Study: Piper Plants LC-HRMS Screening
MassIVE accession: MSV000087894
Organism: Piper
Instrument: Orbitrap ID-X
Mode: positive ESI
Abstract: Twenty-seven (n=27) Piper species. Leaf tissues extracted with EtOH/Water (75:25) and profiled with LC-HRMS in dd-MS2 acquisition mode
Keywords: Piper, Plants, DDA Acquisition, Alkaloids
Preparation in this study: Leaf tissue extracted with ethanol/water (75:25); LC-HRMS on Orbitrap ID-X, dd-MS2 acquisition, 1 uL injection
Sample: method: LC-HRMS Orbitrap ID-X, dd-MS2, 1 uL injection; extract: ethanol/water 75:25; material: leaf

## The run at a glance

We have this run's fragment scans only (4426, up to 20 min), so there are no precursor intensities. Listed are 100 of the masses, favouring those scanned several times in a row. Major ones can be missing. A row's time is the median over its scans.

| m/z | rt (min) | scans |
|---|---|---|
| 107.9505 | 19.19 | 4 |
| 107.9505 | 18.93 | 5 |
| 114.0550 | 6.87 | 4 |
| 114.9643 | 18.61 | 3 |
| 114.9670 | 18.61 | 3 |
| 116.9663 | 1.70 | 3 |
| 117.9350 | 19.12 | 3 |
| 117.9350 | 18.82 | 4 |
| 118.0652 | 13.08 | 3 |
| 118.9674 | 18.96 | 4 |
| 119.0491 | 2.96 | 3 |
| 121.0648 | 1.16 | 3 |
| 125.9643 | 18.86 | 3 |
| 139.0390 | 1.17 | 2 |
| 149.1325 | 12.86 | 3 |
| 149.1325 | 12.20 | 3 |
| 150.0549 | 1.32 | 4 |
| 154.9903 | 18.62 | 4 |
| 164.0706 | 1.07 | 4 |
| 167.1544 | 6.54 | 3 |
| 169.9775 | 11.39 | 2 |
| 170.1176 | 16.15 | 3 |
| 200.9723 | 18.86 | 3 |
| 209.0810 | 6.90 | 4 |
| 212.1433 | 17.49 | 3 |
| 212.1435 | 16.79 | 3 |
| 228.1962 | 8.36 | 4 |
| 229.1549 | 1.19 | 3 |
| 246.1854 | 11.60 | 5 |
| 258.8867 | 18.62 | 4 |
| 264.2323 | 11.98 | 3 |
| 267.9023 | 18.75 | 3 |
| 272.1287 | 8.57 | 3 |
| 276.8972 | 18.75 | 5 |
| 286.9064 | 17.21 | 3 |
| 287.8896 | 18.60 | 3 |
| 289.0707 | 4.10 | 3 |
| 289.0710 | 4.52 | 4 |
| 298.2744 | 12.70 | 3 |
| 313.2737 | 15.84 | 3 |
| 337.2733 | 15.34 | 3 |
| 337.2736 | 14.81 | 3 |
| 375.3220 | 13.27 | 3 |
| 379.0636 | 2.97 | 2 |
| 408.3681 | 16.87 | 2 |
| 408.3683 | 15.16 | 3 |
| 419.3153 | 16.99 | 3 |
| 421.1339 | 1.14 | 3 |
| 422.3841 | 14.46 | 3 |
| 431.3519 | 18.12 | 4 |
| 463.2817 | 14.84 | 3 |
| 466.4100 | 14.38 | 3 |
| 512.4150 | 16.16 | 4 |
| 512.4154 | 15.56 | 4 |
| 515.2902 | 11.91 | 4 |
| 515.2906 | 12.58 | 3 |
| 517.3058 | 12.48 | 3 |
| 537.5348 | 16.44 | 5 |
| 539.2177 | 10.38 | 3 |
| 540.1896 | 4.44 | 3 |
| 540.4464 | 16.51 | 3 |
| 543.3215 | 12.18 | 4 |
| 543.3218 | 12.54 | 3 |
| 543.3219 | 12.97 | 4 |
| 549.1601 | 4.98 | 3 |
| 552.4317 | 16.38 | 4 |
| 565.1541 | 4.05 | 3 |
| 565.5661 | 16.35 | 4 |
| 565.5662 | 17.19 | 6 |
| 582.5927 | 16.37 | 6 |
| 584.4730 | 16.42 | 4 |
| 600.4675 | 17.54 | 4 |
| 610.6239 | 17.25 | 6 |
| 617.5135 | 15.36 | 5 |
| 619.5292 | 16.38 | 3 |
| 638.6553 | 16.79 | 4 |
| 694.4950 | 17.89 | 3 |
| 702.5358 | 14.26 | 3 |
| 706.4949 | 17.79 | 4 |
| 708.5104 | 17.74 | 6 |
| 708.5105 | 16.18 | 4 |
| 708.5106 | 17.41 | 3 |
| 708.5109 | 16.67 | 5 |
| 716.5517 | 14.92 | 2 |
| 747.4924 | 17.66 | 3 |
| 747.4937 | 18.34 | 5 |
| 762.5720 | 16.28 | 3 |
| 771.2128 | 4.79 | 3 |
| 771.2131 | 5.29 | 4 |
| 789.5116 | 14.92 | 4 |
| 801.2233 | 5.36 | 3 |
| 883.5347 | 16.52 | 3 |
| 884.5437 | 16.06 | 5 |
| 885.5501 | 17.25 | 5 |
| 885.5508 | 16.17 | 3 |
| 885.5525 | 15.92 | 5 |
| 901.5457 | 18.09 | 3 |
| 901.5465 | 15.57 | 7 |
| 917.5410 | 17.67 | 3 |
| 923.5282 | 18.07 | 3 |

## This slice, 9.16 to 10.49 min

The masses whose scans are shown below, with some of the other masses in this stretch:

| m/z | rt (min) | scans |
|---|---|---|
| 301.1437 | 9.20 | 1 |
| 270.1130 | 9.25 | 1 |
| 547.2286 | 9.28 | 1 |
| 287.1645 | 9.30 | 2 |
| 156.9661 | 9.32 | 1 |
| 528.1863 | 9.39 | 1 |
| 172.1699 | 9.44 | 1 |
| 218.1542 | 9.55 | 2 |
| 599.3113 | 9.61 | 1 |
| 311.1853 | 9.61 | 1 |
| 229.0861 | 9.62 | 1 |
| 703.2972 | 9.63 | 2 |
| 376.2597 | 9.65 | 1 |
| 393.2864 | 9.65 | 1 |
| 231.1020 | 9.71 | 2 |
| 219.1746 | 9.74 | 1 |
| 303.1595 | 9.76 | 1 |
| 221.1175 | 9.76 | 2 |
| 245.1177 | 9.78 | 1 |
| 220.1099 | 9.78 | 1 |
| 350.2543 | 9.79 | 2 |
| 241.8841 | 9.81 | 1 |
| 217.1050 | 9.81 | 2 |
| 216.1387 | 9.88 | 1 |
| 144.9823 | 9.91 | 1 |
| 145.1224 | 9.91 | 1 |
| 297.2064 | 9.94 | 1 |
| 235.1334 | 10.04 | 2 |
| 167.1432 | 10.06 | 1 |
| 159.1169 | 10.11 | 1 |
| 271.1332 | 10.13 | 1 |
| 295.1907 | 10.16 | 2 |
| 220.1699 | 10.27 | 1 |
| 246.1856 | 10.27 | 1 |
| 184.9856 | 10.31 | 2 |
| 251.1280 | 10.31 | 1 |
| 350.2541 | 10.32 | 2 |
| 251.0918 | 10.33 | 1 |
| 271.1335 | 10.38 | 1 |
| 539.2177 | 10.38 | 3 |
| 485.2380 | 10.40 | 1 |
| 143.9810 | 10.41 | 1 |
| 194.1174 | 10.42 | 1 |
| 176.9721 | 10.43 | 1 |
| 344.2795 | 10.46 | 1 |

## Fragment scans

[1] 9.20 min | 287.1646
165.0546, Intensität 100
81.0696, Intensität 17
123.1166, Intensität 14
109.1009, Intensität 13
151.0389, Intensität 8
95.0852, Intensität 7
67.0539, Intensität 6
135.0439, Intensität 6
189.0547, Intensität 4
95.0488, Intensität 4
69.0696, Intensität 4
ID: The ion is C18H23O3+. (p = 0.93).
Assigned peaks: 67.0539: C5H7+; 69.0696: C5H9+; 81.0696: C6H9+; 95.0488: C6H7O+ loss of C12H16O2; 95.0852: C7H11+ loss of C11H12O3; 109.1009: C8H13+ loss of C10H10O3; 123.1166: C9H15+ loss of C9H8O3; 135.0439: C8H7O2+ loss of C10H16O; 151.0389: C8H7O3+ loss of C10H16; 165.0546: C9H9O3+ loss of C9H14; 189.0547: C11H9O3+ loss of C7H14

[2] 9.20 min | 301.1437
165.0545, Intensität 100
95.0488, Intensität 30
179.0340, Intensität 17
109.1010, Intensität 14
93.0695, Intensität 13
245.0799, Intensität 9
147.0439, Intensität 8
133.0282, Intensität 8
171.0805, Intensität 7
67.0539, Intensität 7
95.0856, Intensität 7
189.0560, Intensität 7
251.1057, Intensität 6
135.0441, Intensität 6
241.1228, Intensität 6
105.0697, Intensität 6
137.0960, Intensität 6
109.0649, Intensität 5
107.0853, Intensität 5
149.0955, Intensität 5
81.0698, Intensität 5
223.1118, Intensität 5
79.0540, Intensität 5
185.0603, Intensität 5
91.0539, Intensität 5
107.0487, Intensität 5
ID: The ion is C18H21O4+. (p = 0.98).
Assigned peaks: 67.0539: C5H7+; 79.0540: C6H7+; 81.0698: C6H9+; 91.0539: C7H7+; 93.0695: C7H9+; 95.0488: C6H7O+; 95.0856: C7H11+; 105.0697: C8H9+ loss of C10H12O4; 107.0487: C7H7O+ loss of C11H14O3; 107.0853: C8H11+ loss of C10H10O4; 109.0649: C7H9O+ loss of C11H12O3; 109.1010: C8H13+ loss of C10H8O4; 133.0282: C8H5O2+ loss of C10H16O2; 135.0441: C8H7O2+ loss of C10H14O2; 137.0960: C9H13O+ loss of C9H8O3; 147.0439: C9H7O2+ loss of C9H14O2; 149.0955: C10H13O+ loss of C8H8O3; 165.0545: C9H9O3+ loss of C9H12O; 171.0805: C12H11O+ loss of C6H10O3; 179.0340: C9H7O4+ loss of C9H14; 185.0603: C12H9O2+ loss of C6H12O2; 223.1118: C16H15O+ loss of C2H6O3; 241.1228: C16H17O2+ loss of C2H4O2; 245.0799: C14H13O4+ loss of C4H8; 251.1057: C17H15O2+

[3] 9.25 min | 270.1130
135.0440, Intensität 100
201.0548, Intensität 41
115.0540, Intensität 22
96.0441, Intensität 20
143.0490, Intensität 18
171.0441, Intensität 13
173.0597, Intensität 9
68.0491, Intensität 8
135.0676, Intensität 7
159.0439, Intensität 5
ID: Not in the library, but it fragments like Piperine (O=C(C=CC=Cc1ccc2c(c1)OCO2)N1CCCCC1) offset by -16.0313 = -CH4. Likely C16H15NO3, observed as [M+H]+.
Assigned peaks: 68.0491: C4H6N+; 96.0441: C5H6NO+ loss of C11H10O2; 115.0540: C9H7+ loss of C7H9NO3; 135.0440: C8H7O2+ loss of C8H9NO; 143.0490: C10H7O+ loss of C6H9NO2; 159.0439: C10H7O2+ loss of C6H9NO; 171.0441: C11H7O2+ loss of C5H9NO; 173.0597: C11H9O2+ loss of C5H7NO; 201.0548: C12H9O3+ loss of C4H7N

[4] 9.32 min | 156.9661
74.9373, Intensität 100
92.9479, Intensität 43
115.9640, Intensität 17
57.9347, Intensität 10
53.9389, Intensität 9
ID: Reads as inorganic or metal-containing ion. (p = 0.80)

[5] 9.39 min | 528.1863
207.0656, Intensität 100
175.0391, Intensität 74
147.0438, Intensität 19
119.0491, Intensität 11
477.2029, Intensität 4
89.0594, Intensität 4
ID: The ion is C27H30NO10+. (p = 0.94).
Assigned peaks: 89.0594: C4H9O2+; 119.0491: C8H7O+; 147.0438: C9H7O2+; 175.0391: C10H7O3+; 207.0656: C11H11O4+

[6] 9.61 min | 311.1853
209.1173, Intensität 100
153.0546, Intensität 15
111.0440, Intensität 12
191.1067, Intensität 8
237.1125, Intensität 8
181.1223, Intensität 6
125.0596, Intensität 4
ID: The ion is C17H27O5+. (p = 0.97).
Assigned peaks: 111.0440: C6H7O2+; 125.0596: C7H9O2+ loss of C10H18O3; 153.0546: C8H9O3+ loss of C9H18O2; 181.1223: C11H17O2+ loss of C6H10O3; 191.1067: C12H15O2+ loss of C5H12O3; 209.1173: C12H17O3+ loss of C5H10O2; 237.1125: C13H17O4+ loss of C4H10O

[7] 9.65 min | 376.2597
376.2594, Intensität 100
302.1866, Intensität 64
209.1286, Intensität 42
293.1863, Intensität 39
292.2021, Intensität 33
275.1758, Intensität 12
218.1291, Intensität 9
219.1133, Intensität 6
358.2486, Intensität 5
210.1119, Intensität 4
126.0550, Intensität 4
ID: The ion is C21H34N3O3+. (p = 0.94). Likely class: Benzene and substituted derivatives.
Assigned peaks: 126.0550: C6H8NO2+; 209.1286: C11H17N2O2+ loss of C10H17NO; 210.1119: C11H16NO3+ loss of C10H18N2; 218.1291: C12H16N3O+ loss of C9H18O2; 219.1133: C12H15N2O2+ loss of C9H19NO; 275.1758: C16H23N2O2+ loss of C5H11NO; 292.2021: C16H26N3O2+ loss of C5H8O; 293.1863: C16H25N2O3+ loss of C5H9N; 302.1866: C17H24N3O2+ loss of C4H10O; 358.2486: C21H32N3O2+ loss of H2O; 376.2594: precursor

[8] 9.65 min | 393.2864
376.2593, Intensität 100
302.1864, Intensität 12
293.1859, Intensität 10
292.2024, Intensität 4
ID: Tentatively CC(C)(C)C(=O)Nc1cc(NC(=O)C(C)(C)C)cc(NC(=O)C(C)(C)C)c1 (C21H33N3O3, [M+NH4]+). (p = 0.65). Likely class: Benzene and substituted derivatives.
Assigned peaks: 292.2024: C16H26N3O2+ loss of C5H11NO; 293.1859: C16H25N2O3+ loss of C5H12N2; 302.1864: C19H26O3+•; 376.2593: C21H34N3O3+ loss of NH3
Candidates for C21H33N3O3 [M+NH4]+, with the chance of each: CC(C)(C)C(=O)Nc1cc(NC(=O)C(C)(C)C)cc(NC(=O)C(C)(C)C)c1: 65%; N-[3,5-bis(2-methylbutanoylamino)phenyl]-2-methylbutanamide, CCC(C)C(=O)Nc1cc(NC(=O)C(C)CC)cc(NC(=O)C(C)CC)c1: 5%; something else: 30%

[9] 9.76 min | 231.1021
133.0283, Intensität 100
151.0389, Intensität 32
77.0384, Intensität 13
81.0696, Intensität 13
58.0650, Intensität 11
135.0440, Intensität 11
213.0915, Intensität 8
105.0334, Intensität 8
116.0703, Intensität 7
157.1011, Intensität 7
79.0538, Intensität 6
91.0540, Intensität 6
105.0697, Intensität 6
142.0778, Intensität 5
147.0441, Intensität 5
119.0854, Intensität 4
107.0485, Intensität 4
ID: Ion formula probably C14H15O3+. (p = 0.82).
Assigned peaks: 77.0384: C6H5+ loss of C8H10O3; 79.0538: C6H7+ loss of C8H8O3; 81.0696: C6H9+ loss of C8H6O3; 91.0540: C7H7+ loss of C7H8O3; 105.0334: C7H5O+ loss of C7H10O2; 105.0697: C8H9+ loss of C6H6O3; 107.0485: C7H7O+ loss of C7H8O2; 119.0854: C9H11+ loss of C5H4O3; 133.0283: C8H5O2+ loss of C6H10O; 135.0440: C8H7O2+ loss of C6H8O; 147.0441: C9H7O2+ loss of C5H8O; 151.0389: C8H7O3+ loss of C6H8; 157.1011: C12H13+ loss of C2H2O3; 213.0915: C14H13O2+ loss of H2O

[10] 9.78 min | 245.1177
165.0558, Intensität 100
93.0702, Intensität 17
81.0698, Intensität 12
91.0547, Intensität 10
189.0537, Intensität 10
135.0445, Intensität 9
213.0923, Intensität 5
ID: The ion is C15H17O3+.

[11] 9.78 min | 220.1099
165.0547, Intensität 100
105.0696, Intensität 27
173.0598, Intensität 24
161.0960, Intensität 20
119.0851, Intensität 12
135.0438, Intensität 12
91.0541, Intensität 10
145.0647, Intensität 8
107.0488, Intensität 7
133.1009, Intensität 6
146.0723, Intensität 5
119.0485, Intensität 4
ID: Low-mass fragments fit 119.0851 C9H11+, 105.0696 C8H9+, 91.0541 C7H7+. No confident formula. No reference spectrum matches.

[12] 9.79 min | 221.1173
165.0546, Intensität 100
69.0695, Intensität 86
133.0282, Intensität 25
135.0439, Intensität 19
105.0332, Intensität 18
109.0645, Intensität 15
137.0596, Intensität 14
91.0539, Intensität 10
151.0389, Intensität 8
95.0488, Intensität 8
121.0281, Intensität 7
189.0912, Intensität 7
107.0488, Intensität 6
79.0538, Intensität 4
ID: C13H17O3+; most likely C13H16O3 as [M+H]+. No structure assigned. (p = 0.99). Likely class: Benzene and substituted derivatives.
Assigned peaks: 69.0695: C5H9+ loss of C8H8O3; 79.0538: C6H7+ loss of C7H10O3; 91.0539: C7H7+ loss of C6H10O3; 95.0488: C6H7O+ loss of C7H10O2; 105.0332: C7H5O+ loss of C6H12O2; 107.0488: C7H7O+ loss of C6H10O2; 109.0645: C7H9O+ loss of C6H8O2; 121.0281: C7H5O2+ loss of C6H12O; 133.0282: C8H5O2+ loss of C5H12O; 135.0439: C8H7O2+ loss of C5H10O; 137.0596: C8H9O2+ loss of C5H8O; 151.0389: C8H7O3+ loss of C5H10; 165.0546: C9H9O3+ loss of C4H8; 189.0912: C12H13O2+ loss of CH4O
Candidates for C13H16O3 [M+H]+, with the chance of each: COC(=O)c1ccc(O)c(CC=C(C)C)c1: 48%; something else: 52%

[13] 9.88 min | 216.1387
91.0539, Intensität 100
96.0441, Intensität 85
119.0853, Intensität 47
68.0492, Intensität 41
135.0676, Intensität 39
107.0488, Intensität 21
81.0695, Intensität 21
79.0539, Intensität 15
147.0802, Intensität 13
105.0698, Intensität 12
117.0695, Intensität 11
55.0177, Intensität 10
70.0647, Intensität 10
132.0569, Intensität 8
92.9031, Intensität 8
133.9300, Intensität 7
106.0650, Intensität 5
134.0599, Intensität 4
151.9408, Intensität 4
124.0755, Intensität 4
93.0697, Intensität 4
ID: C14H18NO+; most likely C14H17NO as [M+H]+. No structure assigned. (p = 0.95).
Assigned peaks: 55.0177: C3H3O+ loss of C11H15N; 68.0492: C4H6N+ loss of C10H12O; 70.0647: C4H8N+ loss of C10H10O; 79.0539: C6H7+ loss of C8H11NO; 81.0695: C6H9+ loss of C8H9NO; 91.0539: C7H7+ loss of C7H11NO; 93.0697: C7H9+ loss of C7H9NO; 96.0441: C5H6NO+ loss of C9H12; 105.0698: C8H9+ loss of C6H9NO; 106.0650: C7H8N+ loss of C7H10O; 107.0488: C7H7O+ loss of C7H11N; 117.0695: C9H9+ loss of C5H9NO; 119.0853: C9H11+ loss of C5H7NO; 124.0755: C7H10NO+ loss of C7H8; 134.0599: C8H8NO+ loss of C6H10; 135.0676: C8H9NO+•; 147.0802: C10H11O+ loss of C4H7N
Candidates for C14H17NO [M+H]+, with the chance of each: CC=CC=CC=CC=CC(=O)N1C=CCC1 (in silico): 14%; something else: 86%

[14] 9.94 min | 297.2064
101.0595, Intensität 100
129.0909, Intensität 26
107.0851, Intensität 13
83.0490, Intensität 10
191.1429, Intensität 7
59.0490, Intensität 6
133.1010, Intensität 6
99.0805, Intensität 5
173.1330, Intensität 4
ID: Formula only (level 4): ion C17H29O4+; adduct uncertain.
Assigned peaks: 59.0490: C3H7O+; 83.0490: C5H7O+; 99.0805: C6H11O+ loss of C11H18O3; 101.0595: C5H9O2+ loss of C12H20O2; 107.0851: C8H11+ loss of C9H18O4; 129.0909: C7H13O2+ loss of C10H16O2; 133.1010: C10H13+ loss of C7H16O4; 191.1429: C13H19O+ loss of C4H10O3

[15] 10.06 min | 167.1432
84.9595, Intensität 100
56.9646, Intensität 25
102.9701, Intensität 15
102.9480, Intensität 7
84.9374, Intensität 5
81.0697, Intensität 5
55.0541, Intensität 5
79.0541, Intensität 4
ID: Ion formula probably C11H19O+. Much of the strong signal is not assigned to this ion.

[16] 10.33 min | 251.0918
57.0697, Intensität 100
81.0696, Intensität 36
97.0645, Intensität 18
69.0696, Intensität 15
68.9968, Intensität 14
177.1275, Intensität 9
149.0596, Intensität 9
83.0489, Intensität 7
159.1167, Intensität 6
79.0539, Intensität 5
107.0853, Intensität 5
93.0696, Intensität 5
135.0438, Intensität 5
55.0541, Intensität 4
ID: Ion formula probably C13H15O5+. (p = 0.70).
Assigned peaks: 55.0541: C4H7+ loss of C9H8O5; 57.0697: C4H9+ loss of C9H6O5; 68.9968: C3HO2+ loss of C10H14O3; 69.0696: C5H9+ loss of C8H6O5; 79.0539: C6H7+ loss of C7H8O5; 81.0696: C6H9+ loss of C7H6O5; 83.0489: C5H7O+ loss of C8H8O4; 93.0696: C7H9+ loss of C6H6O5; 97.0645: C6H9O+ loss of C7H6O4; 107.0853: C8H11+ loss of C5H4O5; 135.0438: C8H7O2+ loss of C5H8O3; 149.0596: C9H9O2+ loss of C4H6O3

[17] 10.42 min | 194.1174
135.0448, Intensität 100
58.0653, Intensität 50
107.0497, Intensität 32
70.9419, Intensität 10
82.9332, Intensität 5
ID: Ion formula probably C11H16NO2+. Another ion of the same compound would help confirm this. (p = 0.71).
Assigned peaks: 107.0497: C7H7O+ loss of C4H9NO; 135.0448: C8H7O2+ loss of C3H9N

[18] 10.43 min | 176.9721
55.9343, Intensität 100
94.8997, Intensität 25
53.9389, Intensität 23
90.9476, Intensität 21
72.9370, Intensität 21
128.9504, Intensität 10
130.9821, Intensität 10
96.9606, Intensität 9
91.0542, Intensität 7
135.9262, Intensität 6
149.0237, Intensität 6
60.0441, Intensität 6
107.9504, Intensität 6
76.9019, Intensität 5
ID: Reads as inorganic or metal-containing ion. (p = 0.80)

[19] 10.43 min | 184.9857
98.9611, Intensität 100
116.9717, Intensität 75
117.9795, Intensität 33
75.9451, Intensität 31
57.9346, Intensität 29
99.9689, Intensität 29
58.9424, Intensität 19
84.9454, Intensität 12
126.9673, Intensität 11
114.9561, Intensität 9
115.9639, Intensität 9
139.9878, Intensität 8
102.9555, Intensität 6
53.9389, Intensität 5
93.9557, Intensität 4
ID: Reads as inorganic or metal-containing ion. (p = 0.80)

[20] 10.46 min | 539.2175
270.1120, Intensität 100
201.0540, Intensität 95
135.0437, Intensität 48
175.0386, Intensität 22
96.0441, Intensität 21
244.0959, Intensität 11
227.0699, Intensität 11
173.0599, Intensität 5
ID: Ion formula probably C32H31N2O6+. (p = 0.66).
Assigned peaks: 96.0441: C5H6NO+; 135.0437: C8H7O2+; 173.0599: C11H9O2+; 175.0386: C10H7O3+; 201.0540: C12H9O3+; 227.0699: C14H11O3+; 244.0959: C14H14NO3+; 270.1120: C16H16NO3+

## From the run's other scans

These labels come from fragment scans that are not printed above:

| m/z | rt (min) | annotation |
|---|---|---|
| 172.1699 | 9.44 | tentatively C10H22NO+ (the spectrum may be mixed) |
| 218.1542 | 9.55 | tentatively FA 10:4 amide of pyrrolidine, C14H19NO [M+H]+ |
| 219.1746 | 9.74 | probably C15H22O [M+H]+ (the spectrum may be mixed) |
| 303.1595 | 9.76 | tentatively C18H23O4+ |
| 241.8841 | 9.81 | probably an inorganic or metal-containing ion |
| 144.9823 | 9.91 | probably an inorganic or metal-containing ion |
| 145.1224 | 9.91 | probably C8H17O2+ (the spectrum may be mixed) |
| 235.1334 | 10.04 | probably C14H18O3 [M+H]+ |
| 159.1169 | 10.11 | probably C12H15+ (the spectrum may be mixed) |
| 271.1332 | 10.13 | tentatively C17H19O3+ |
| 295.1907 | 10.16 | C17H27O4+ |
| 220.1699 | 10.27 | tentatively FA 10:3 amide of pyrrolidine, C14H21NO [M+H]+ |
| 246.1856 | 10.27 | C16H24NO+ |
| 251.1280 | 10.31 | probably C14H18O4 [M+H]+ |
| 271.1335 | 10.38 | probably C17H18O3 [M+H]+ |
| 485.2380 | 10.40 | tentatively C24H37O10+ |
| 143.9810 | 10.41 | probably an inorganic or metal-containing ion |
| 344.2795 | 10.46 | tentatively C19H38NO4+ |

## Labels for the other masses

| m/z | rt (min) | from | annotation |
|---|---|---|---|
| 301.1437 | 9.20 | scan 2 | C18H21O4+ |
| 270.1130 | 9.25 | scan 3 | probably C16H15NO3 [M+H]+ |
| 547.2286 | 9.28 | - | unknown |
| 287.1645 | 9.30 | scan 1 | C18H23O3+ |
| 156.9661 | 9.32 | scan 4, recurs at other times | probably an inorganic or metal-containing ion (perhaps background, or a peak's tail) |
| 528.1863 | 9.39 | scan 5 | C27H30NO10+ |
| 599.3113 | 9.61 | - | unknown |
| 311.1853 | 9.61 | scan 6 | C17H27O5+ |
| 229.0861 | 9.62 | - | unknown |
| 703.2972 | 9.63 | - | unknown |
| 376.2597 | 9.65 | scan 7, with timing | probably [M+H]+ of the molecule that gives 393.2864 (C21H33N3O3), usually a lab contaminant |
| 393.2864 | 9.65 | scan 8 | tentatively CC(C)(C)C(=O)Nc1cc(NC(=O)C(C)(C)C)cc(NC(=O)C(C)(C)C)c1, C21H33N3O3 [M+NH4]+, usually a lab contaminant |
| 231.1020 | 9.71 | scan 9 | tentatively C14H15O3+ |
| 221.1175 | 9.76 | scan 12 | probably C13H16O3 [M+H]+ |
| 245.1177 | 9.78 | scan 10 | probably C15H17O3+ |
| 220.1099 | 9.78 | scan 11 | unknown |
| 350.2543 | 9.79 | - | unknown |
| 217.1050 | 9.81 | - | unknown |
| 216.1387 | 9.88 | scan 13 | probably C14H17NO [M+H]+ |
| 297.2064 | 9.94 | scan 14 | C17H29O4+ |
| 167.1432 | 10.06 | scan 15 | tentatively C11H19O+ (the spectrum may be mixed) |
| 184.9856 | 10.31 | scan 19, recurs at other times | probably an inorganic or metal-containing ion (perhaps background, or a peak's tail) |
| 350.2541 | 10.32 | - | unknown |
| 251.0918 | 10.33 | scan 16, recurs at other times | tentatively C13H15O5+ (perhaps background, or a peak's tail) |
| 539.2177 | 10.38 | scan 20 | tentatively C32H31N2O6+ |
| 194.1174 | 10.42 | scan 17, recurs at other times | tentatively C11H16NO2+ (perhaps background, or a peak's tail) |
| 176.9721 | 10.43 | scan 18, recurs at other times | probably an inorganic or metal-containing ion (perhaps background, or a peak's tail) |

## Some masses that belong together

- At 9.65 min, 2 masses probably come from one molecule, tentatively CC(C)(C)C(=O)Nc1cc(NC(=O)C(C)(C)C)cc(NC(=O)C(C)(C)C)c1 (C21H33N3O3), usually a lab contaminant: 393.2864 [M+NH4]+ and 376.2597 [M+H]+.